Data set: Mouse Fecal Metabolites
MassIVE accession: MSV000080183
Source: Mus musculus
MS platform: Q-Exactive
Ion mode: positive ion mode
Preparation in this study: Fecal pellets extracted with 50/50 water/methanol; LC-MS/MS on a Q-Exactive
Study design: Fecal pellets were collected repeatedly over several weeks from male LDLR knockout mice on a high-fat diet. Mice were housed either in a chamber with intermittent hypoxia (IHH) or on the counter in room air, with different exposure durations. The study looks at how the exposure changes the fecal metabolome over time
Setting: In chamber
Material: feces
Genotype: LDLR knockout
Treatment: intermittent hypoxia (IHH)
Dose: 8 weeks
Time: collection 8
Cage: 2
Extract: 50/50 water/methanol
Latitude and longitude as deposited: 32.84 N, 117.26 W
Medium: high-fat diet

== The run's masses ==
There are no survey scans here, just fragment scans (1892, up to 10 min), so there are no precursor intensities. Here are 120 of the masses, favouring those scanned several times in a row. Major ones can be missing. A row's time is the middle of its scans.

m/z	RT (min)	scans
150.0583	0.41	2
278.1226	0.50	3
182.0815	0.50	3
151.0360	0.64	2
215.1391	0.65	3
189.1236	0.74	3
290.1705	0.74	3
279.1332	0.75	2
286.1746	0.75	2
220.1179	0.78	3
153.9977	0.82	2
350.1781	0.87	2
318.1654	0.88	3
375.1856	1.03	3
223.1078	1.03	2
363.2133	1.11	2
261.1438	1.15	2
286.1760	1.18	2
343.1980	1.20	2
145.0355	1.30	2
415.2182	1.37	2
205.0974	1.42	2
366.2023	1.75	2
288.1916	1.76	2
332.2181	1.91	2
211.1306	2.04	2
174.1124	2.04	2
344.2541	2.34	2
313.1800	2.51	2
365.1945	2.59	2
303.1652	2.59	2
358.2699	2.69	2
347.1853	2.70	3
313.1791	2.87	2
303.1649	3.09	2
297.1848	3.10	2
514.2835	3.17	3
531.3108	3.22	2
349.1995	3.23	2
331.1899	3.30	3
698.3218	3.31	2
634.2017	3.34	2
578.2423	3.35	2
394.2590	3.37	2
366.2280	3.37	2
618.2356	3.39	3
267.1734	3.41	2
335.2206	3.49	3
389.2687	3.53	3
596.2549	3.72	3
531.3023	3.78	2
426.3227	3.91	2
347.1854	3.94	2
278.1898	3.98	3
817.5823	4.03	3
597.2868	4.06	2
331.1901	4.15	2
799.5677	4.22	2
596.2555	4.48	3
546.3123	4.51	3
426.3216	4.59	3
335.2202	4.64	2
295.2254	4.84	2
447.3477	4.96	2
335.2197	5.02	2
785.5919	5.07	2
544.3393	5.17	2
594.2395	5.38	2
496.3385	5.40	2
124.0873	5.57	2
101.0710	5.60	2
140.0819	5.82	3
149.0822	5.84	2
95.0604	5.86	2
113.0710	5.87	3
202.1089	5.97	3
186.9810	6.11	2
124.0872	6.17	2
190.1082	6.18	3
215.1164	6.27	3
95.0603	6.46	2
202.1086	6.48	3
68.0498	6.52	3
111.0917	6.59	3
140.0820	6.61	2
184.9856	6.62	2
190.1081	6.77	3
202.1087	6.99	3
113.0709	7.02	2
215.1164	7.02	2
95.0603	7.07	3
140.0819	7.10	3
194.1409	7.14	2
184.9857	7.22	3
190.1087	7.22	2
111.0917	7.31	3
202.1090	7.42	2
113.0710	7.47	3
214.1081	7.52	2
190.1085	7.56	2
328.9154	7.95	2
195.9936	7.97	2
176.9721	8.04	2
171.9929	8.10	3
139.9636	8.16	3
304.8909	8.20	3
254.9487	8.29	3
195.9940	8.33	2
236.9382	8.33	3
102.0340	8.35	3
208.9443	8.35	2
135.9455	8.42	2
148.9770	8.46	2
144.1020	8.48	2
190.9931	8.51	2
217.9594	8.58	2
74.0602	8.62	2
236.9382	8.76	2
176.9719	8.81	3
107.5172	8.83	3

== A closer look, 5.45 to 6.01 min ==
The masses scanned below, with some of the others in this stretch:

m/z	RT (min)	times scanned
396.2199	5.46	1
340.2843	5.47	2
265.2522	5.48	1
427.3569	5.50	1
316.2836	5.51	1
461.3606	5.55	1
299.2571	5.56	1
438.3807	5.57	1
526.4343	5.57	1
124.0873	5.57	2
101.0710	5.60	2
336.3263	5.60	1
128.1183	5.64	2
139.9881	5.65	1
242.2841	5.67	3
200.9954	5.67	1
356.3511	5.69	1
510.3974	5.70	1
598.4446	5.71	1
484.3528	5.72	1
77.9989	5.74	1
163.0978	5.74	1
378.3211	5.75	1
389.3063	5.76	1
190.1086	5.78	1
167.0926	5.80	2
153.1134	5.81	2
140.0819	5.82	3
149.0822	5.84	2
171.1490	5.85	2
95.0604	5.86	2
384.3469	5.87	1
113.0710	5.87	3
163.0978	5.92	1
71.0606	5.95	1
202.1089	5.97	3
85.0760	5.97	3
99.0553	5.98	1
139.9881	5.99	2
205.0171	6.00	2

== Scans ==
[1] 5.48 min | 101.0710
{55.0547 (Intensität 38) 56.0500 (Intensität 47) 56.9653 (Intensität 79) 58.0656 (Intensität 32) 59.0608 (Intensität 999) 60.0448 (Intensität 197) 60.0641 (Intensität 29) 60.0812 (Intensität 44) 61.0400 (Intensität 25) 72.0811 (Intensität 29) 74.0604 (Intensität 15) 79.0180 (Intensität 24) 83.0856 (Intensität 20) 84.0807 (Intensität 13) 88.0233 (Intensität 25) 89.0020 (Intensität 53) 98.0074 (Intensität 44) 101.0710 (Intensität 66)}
Ion C4H9N2O+, likely [M+H]+ of C4H8N2O; structure open.
Peak assignments:
  m/z 56.0500 C3H6N+
  m/z 59.0608 C2H7N2+
  m/z 60.0448 C2H6NO+
  m/z 101.0710 C4H9N2O+ (precursor)
Candidates for C4H8N2O [M+H]+, with the chance of each:
  0.19 N-(1-aminoethenyl)acetamide, C=C(N)NC(C)=O
  0.07 N-(methyliminomethyl)acetamide, CN=CNC(C)=O
  0.74 something else

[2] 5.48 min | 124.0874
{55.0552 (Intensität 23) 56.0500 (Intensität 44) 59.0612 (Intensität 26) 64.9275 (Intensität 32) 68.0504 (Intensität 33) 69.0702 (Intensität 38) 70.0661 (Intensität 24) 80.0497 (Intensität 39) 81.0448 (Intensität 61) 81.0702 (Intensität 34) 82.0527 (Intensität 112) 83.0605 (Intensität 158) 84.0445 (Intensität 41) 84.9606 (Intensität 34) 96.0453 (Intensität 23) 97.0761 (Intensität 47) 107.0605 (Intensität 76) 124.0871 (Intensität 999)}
Ion formula C6H10N3+; adduct and structure open.
Peak assignments:
  m/z 55.0552 C4H7+
  m/z 56.0500 C3H6N+
  m/z 59.0612 C2H7N2+
  m/z 68.0504 C4H6N+
  m/z 69.0702 C5H9+
  m/z 70.0661 C4H8N+
  m/z 80.0497 C5H6N+
  m/z 81.0448 C4H5N2+
  m/z 83.0605 C4H7N2+
  m/z 97.0761 C5H9N2+
  m/z 107.0605 C6H7N2+
  m/z 124.0871 C6H10N3+ (precursor)

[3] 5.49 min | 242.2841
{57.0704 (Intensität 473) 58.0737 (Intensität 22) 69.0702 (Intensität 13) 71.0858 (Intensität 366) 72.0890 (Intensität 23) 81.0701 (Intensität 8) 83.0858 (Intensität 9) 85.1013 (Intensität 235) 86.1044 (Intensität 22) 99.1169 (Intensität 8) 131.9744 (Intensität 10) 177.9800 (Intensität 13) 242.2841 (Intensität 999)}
Ion formula C16H36N+; adduct and structure open. Likely class: Organonitrogen compounds.
Peak assignments:
  m/z 57.0704 C4H9+
  m/z 71.0858 C5H11+
  m/z 85.1013 C6H13+
  m/z 242.2841 C16H36N+ (precursor)

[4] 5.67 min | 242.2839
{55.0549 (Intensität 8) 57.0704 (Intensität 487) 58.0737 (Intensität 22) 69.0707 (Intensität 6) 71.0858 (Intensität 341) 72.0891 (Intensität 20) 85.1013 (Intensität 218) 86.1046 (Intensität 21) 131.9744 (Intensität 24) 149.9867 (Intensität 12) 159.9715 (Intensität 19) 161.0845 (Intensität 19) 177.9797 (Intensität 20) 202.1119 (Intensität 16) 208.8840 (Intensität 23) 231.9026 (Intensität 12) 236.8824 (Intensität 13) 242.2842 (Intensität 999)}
Ion formula C16H36N+; adduct and structure open. Likely class: Organonitrogen compounds.
Peak assignments:
  m/z 57.0704 C4H9+
  m/z 71.0858 C5H11+
  m/z 85.1013 C6H13+
  m/z 242.2842 C16H36N+ (precursor)

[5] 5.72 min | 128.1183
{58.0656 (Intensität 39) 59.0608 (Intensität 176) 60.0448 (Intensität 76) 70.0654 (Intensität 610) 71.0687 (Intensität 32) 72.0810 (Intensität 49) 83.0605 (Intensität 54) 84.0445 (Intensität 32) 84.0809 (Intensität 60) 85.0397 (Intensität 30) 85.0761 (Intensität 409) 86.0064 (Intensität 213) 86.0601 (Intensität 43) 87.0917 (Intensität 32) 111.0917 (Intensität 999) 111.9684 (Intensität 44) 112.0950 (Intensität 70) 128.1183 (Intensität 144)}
Ion formula C6H14N3+; adduct and structure open.
Peak assignments:
  m/z 59.0608 C2H7N2+
  m/z 70.0654 C4H8N+
  m/z 72.0810 C4H10N+
  m/z 83.0605 C4H7N2+
  m/z 84.0809 C5H10N+
  m/z 85.0761 C4H9N2+
  m/z 111.0917 C6H11N2+
  m/z 128.1183 C6H14N3+ (precursor)
Candidates for C6H13N3 [M+H]+, with the chance of each:
  0.10 2-(2-methyl-4,5-dihydroimidazol-1-yl)ethanamine, CC1=NCCN1CCN
  0.90 something else

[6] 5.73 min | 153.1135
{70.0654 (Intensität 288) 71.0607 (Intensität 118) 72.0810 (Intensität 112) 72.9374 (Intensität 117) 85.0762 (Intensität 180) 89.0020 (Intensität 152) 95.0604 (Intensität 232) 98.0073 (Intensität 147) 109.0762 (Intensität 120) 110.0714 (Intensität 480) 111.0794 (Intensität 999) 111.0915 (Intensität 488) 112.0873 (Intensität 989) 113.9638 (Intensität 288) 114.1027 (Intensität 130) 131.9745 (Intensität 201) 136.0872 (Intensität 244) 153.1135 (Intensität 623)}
Ion formula C7H13N4+; adduct and structure open.
Peak assignments:
  m/z 70.0654 C4H8N+
  m/z 71.0607 C3H7N2+
  m/z 72.0810 C4H10N+
  m/z 85.0762 C4H9N2+
  m/z 95.0604 C5H7N2+
  m/z 109.0762 C6H9N2+
  m/z 110.0714 C5H8N3+
  m/z 111.0915 C6H11N2+
  m/z 112.0873 C5H10N3+
  m/z 114.1027 C5H12N3+
  m/z 136.0872 C7H10N3+
  m/z 153.1135 C7H13N4+ (precursor)

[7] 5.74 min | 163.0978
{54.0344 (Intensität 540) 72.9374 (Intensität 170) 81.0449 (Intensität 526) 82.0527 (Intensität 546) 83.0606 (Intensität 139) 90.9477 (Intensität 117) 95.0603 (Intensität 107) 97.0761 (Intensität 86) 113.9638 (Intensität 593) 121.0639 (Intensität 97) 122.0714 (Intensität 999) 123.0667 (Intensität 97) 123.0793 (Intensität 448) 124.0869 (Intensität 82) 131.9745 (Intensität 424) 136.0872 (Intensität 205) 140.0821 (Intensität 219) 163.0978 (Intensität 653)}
Ion formula C8H11N4+; adduct and structure open.
Peak assignments:
  m/z 54.0344 C3H4N+
  m/z 81.0449 C4H5N2+
  m/z 83.0606 C4H7N2+
  m/z 95.0603 C5H7N2+
  m/z 97.0761 C5H9N2+
  m/z 122.0714 C6H8N3+
  m/z 123.0667 C5H7N4+
  m/z 123.0793 C6H9N3+•
  m/z 124.0869 C6H10N3+
  m/z 136.0872 C7H10N3+
  m/z 163.0978 C8H11N4+ (precursor)

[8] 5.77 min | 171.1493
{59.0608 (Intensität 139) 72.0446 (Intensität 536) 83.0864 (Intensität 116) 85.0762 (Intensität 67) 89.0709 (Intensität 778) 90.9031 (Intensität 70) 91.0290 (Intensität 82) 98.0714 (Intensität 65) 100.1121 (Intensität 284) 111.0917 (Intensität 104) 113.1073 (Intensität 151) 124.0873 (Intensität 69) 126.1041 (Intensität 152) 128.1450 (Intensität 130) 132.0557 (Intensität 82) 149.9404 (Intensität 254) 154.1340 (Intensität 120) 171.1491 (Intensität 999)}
Ion C9H19N2O+, likely [M+H]+ of C9H18N2O; structure open.
Peak assignments:
  m/z 59.0608 C2H7N2+
  m/z 72.0446 C3H6NO+
  m/z 83.0864 C6H11+
  m/z 85.0762 C4H9N2+
  m/z 89.0709 C3H9N2O+
  m/z 100.1121 C6H14N+
  m/z 111.0917 C6H11N2+
  m/z 113.1073 C6H13N2+
  m/z 171.1491 C9H19N2O+ (precursor)

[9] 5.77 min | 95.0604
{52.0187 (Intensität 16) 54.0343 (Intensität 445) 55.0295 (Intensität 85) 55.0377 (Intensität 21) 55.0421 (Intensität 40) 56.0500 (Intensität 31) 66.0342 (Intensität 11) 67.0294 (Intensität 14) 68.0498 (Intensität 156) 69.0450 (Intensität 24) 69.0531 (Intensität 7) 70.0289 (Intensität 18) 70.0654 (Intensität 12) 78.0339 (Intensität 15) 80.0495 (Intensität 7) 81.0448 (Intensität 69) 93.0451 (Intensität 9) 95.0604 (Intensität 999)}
Ion formula C5H7N2+; adduct and structure open.
Peak assignments:
  m/z 54.0343 C3H4N+
  m/z 55.0295 C2H3N2+
  m/z 56.0500 C3H6N+
  m/z 68.0498 C4H6N+
  m/z 69.0450 C3H5N2+
  m/z 81.0448 C4H5N2+
  m/z 95.0604 C5H7N2+ (precursor)

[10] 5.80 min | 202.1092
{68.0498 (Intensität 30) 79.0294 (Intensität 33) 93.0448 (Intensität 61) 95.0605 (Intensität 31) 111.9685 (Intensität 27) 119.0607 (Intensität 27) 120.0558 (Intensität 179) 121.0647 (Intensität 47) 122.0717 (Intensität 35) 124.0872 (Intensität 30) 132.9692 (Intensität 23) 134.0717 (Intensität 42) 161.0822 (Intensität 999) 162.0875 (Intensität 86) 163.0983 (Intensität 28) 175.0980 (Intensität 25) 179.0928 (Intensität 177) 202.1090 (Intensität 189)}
Ion formula C10H12N5+; adduct and structure open.
Peak assignments:
  m/z 93.0448 C5H5N2+
  m/z 120.0558 C6H6N3+
  m/z 134.0717 C7H8N3+
  m/z 161.0822 C8H9N4+
  m/z 202.1090 C10H12N5+ (precursor)

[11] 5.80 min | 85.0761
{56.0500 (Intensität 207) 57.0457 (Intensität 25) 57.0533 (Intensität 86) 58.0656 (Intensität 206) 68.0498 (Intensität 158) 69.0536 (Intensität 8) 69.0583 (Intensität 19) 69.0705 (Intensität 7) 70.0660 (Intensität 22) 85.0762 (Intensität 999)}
Ion formula C4H9N2+; adduct and structure open.
Peak assignments:
  m/z 56.0500 C3H6N+
  m/z 57.0457 C2H5N2+
  m/z 58.0656 C3H8N+
  m/z 68.0498 C4H6N+
  m/z 85.0762 C4H9N2+ (precursor)

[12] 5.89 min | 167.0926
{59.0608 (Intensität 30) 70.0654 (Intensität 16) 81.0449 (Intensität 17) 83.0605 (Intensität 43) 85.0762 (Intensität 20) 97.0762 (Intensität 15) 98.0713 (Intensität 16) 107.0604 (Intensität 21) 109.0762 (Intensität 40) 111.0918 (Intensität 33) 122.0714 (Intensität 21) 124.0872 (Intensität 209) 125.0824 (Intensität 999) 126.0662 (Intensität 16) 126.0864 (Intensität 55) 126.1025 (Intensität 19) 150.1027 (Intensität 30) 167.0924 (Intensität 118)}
Ion C7H11N4O+, likely [M+H]+ of C7H10N4O; structure open. Likely class: Organonitrogen compounds.
Peak assignments:
  m/z 83.0605 C4H7N2+
  m/z 109.0762 C6H9N2+
  m/z 124.0872 C6H10N3+
  m/z 125.0824 C5H9N4+
  m/z 167.0924 C7H11N4O+ (precursor)
Candidates for C7H10N4O [M+H]+, with the chance of each:
  0.06 CC(=O)Nc1nc(C)nc(C)n1 (in silico)
  0.05 CC(=O)Nc1nnc(C)c(C)n1 (in silico)
  0.04 N-[6-(methylamino)pyrimidin-4-yl]acetamide, CNc1cc(NC(C)=O)ncn1
  0.85 something else

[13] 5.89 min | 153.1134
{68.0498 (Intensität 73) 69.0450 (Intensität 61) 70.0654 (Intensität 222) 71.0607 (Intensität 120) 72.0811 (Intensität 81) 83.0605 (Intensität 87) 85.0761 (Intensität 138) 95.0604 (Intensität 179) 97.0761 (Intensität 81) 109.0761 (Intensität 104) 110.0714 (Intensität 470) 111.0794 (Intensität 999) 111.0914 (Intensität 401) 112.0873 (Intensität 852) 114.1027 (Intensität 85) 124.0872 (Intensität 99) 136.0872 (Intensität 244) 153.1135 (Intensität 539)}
Ion formula C7H13N4+; adduct and structure open.
Peak assignments:
  m/z 68.0498 C4H6N+
  m/z 69.0450 C3H5N2+
  m/z 70.0654 C4H8N+
  m/z 71.0607 C3H7N2+
  m/z 72.0811 C4H10N+
  m/z 83.0605 C4H7N2+
  m/z 85.0761 C4H9N2+
  m/z 95.0604 C5H7N2+
  m/z 97.0761 C5H9N2+
  m/z 109.0761 C6H9N2+
  m/z 110.0714 C5H8N3+
  m/z 111.0914 C6H11N2+
  m/z 112.0873 C5H10N3+
  m/z 114.1027 C5H12N3+
  m/z 124.0872 C6H10N3+
  m/z 136.0872 C7H10N3+
  m/z 153.1135 C7H13N4+ (precursor)

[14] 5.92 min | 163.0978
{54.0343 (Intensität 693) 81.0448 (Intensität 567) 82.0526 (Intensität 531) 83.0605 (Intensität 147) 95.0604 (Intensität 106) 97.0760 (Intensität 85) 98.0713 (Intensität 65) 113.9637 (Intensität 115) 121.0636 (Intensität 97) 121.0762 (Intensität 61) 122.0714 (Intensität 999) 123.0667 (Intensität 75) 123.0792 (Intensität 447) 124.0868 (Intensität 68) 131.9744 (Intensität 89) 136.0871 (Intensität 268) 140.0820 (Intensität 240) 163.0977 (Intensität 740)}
Ion formula C8H11N4+; adduct and structure open.
Peak assignments:
  m/z 54.0343 C3H4N+
  m/z 81.0448 C4H5N2+
  m/z 83.0605 C4H7N2+
  m/z 95.0604 C5H7N2+
  m/z 97.0760 C5H9N2+
  m/z 98.0713 C4H8N3+
  m/z 121.0762 C7H9N2+
  m/z 122.0714 C6H8N3+
  m/z 123.0667 C5H7N4+
  m/z 123.0792 C6H9N3+•
  m/z 124.0868 C6H10N3+
  m/z 136.0871 C7H10N3+
  m/z 163.0977 C8H11N4+ (precursor)

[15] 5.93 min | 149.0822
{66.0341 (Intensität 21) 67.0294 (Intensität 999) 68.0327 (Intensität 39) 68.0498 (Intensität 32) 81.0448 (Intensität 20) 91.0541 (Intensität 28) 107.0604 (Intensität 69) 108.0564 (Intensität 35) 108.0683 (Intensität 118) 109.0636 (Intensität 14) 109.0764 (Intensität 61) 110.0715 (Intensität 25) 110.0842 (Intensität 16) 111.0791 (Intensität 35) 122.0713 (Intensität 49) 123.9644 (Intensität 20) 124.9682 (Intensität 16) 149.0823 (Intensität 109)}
Ion formula C7H9N4+; adduct and structure open.
Peak assignments:
  m/z 67.0294 C3H3N2+
  m/z 107.0604 C6H7N2+
  m/z 108.0683 C6H8N2+•
  m/z 109.0764 C6H9N2+
  m/z 122.0713 C6H8N3+
  m/z 149.0823 C7H9N4+ (precursor)
Candidates for C7H8N4 [M+H]+, with the chance of each:
  0.38 (2,6-dimethylpyrimidin-4-yl)cyanamide, Cc1cc(NC#N)nc(C)n1
  0.12 (4,6-Dimethylpyrimidin-2-yl)cyanamide, Cc1cc(C)nc(NC#N)n1
  0.09 5,7-dimethyl-[1,2,4]triazolo[1,5-a]pyrimidine, Cc1cc(C)n2ncnc2n1
  0.41 something else

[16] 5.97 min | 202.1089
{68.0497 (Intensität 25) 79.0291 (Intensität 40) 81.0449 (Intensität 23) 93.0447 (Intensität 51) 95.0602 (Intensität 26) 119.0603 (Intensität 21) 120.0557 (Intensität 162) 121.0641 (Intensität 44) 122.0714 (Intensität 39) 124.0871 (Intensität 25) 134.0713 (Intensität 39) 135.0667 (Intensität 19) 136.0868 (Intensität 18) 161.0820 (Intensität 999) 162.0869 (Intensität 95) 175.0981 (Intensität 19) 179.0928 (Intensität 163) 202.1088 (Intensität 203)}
Ion formula C10H12N5+; adduct and structure open.
Peak assignments:
  m/z 79.0291 C4H3N2+
  m/z 93.0447 C5H5N2+
  m/z 120.0557 C6H6N3+
  m/z 161.0820 C8H9N4+
  m/z 202.1088 C10H12N5+ (precursor)

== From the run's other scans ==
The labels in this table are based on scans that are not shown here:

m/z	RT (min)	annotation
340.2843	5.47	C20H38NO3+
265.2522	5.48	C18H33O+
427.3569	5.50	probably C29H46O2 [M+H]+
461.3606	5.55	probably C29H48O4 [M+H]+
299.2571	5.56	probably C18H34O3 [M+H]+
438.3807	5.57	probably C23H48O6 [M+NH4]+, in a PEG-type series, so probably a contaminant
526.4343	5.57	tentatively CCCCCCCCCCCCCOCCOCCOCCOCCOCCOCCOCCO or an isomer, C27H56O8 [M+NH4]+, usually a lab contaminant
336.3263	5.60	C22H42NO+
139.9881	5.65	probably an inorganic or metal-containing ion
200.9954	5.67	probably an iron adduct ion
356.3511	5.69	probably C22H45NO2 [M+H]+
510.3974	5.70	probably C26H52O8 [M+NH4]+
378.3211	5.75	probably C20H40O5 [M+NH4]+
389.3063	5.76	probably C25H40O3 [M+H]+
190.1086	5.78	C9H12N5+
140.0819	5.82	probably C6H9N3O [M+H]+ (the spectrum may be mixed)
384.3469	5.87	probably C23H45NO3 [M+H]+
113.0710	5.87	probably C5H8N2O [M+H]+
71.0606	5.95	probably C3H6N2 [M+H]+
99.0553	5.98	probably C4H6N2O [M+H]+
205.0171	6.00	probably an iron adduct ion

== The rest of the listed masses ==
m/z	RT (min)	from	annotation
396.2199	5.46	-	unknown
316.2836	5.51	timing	probably [M+NH4]+ of the molecule that gives 299.2571 (C18H34O3)
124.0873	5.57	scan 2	C6H10N3+
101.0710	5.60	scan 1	probably C4H8N2O [M+H]+
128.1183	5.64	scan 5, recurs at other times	C6H14N3+ (perhaps background, or a peak's tail)
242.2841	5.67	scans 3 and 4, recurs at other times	C16H36N+ (perhaps background, or a peak's tail)
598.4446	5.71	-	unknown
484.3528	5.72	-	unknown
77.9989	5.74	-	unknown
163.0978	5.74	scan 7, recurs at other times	C8H11N4+ (perhaps background, or a peak's tail)
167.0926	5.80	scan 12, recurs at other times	probably C7H10N4O [M+H]+ (perhaps background, or a peak's tail)
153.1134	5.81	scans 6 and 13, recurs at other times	C7H13N4+ (perhaps background, or a peak's tail)
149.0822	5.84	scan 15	C7H9N4+
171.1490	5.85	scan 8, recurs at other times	probably C9H18N2O [M+H]+ (perhaps background, or a peak's tail)
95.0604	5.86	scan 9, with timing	probably [M+H-H2O]+ of the molecule that gives 113.0710 (C5H8N2O)
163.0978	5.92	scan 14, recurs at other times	C8H11N4+ (perhaps background, or a peak's tail)
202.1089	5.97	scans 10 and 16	C10H12N5+
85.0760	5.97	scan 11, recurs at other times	C4H9N2+ (perhaps background, or a peak's tail)
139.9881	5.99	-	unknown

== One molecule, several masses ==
- At 5.56 min, 2 masses probably come from one molecule, C18H34O3: 299.2571 [M+H]+ and 316.2836 [M+NH4]+.
- At 5.87 min, 2 masses probably come from one molecule, C5H8N2O: 113.0710 [M+H]+ and 95.0604 [M+H-H2O]+.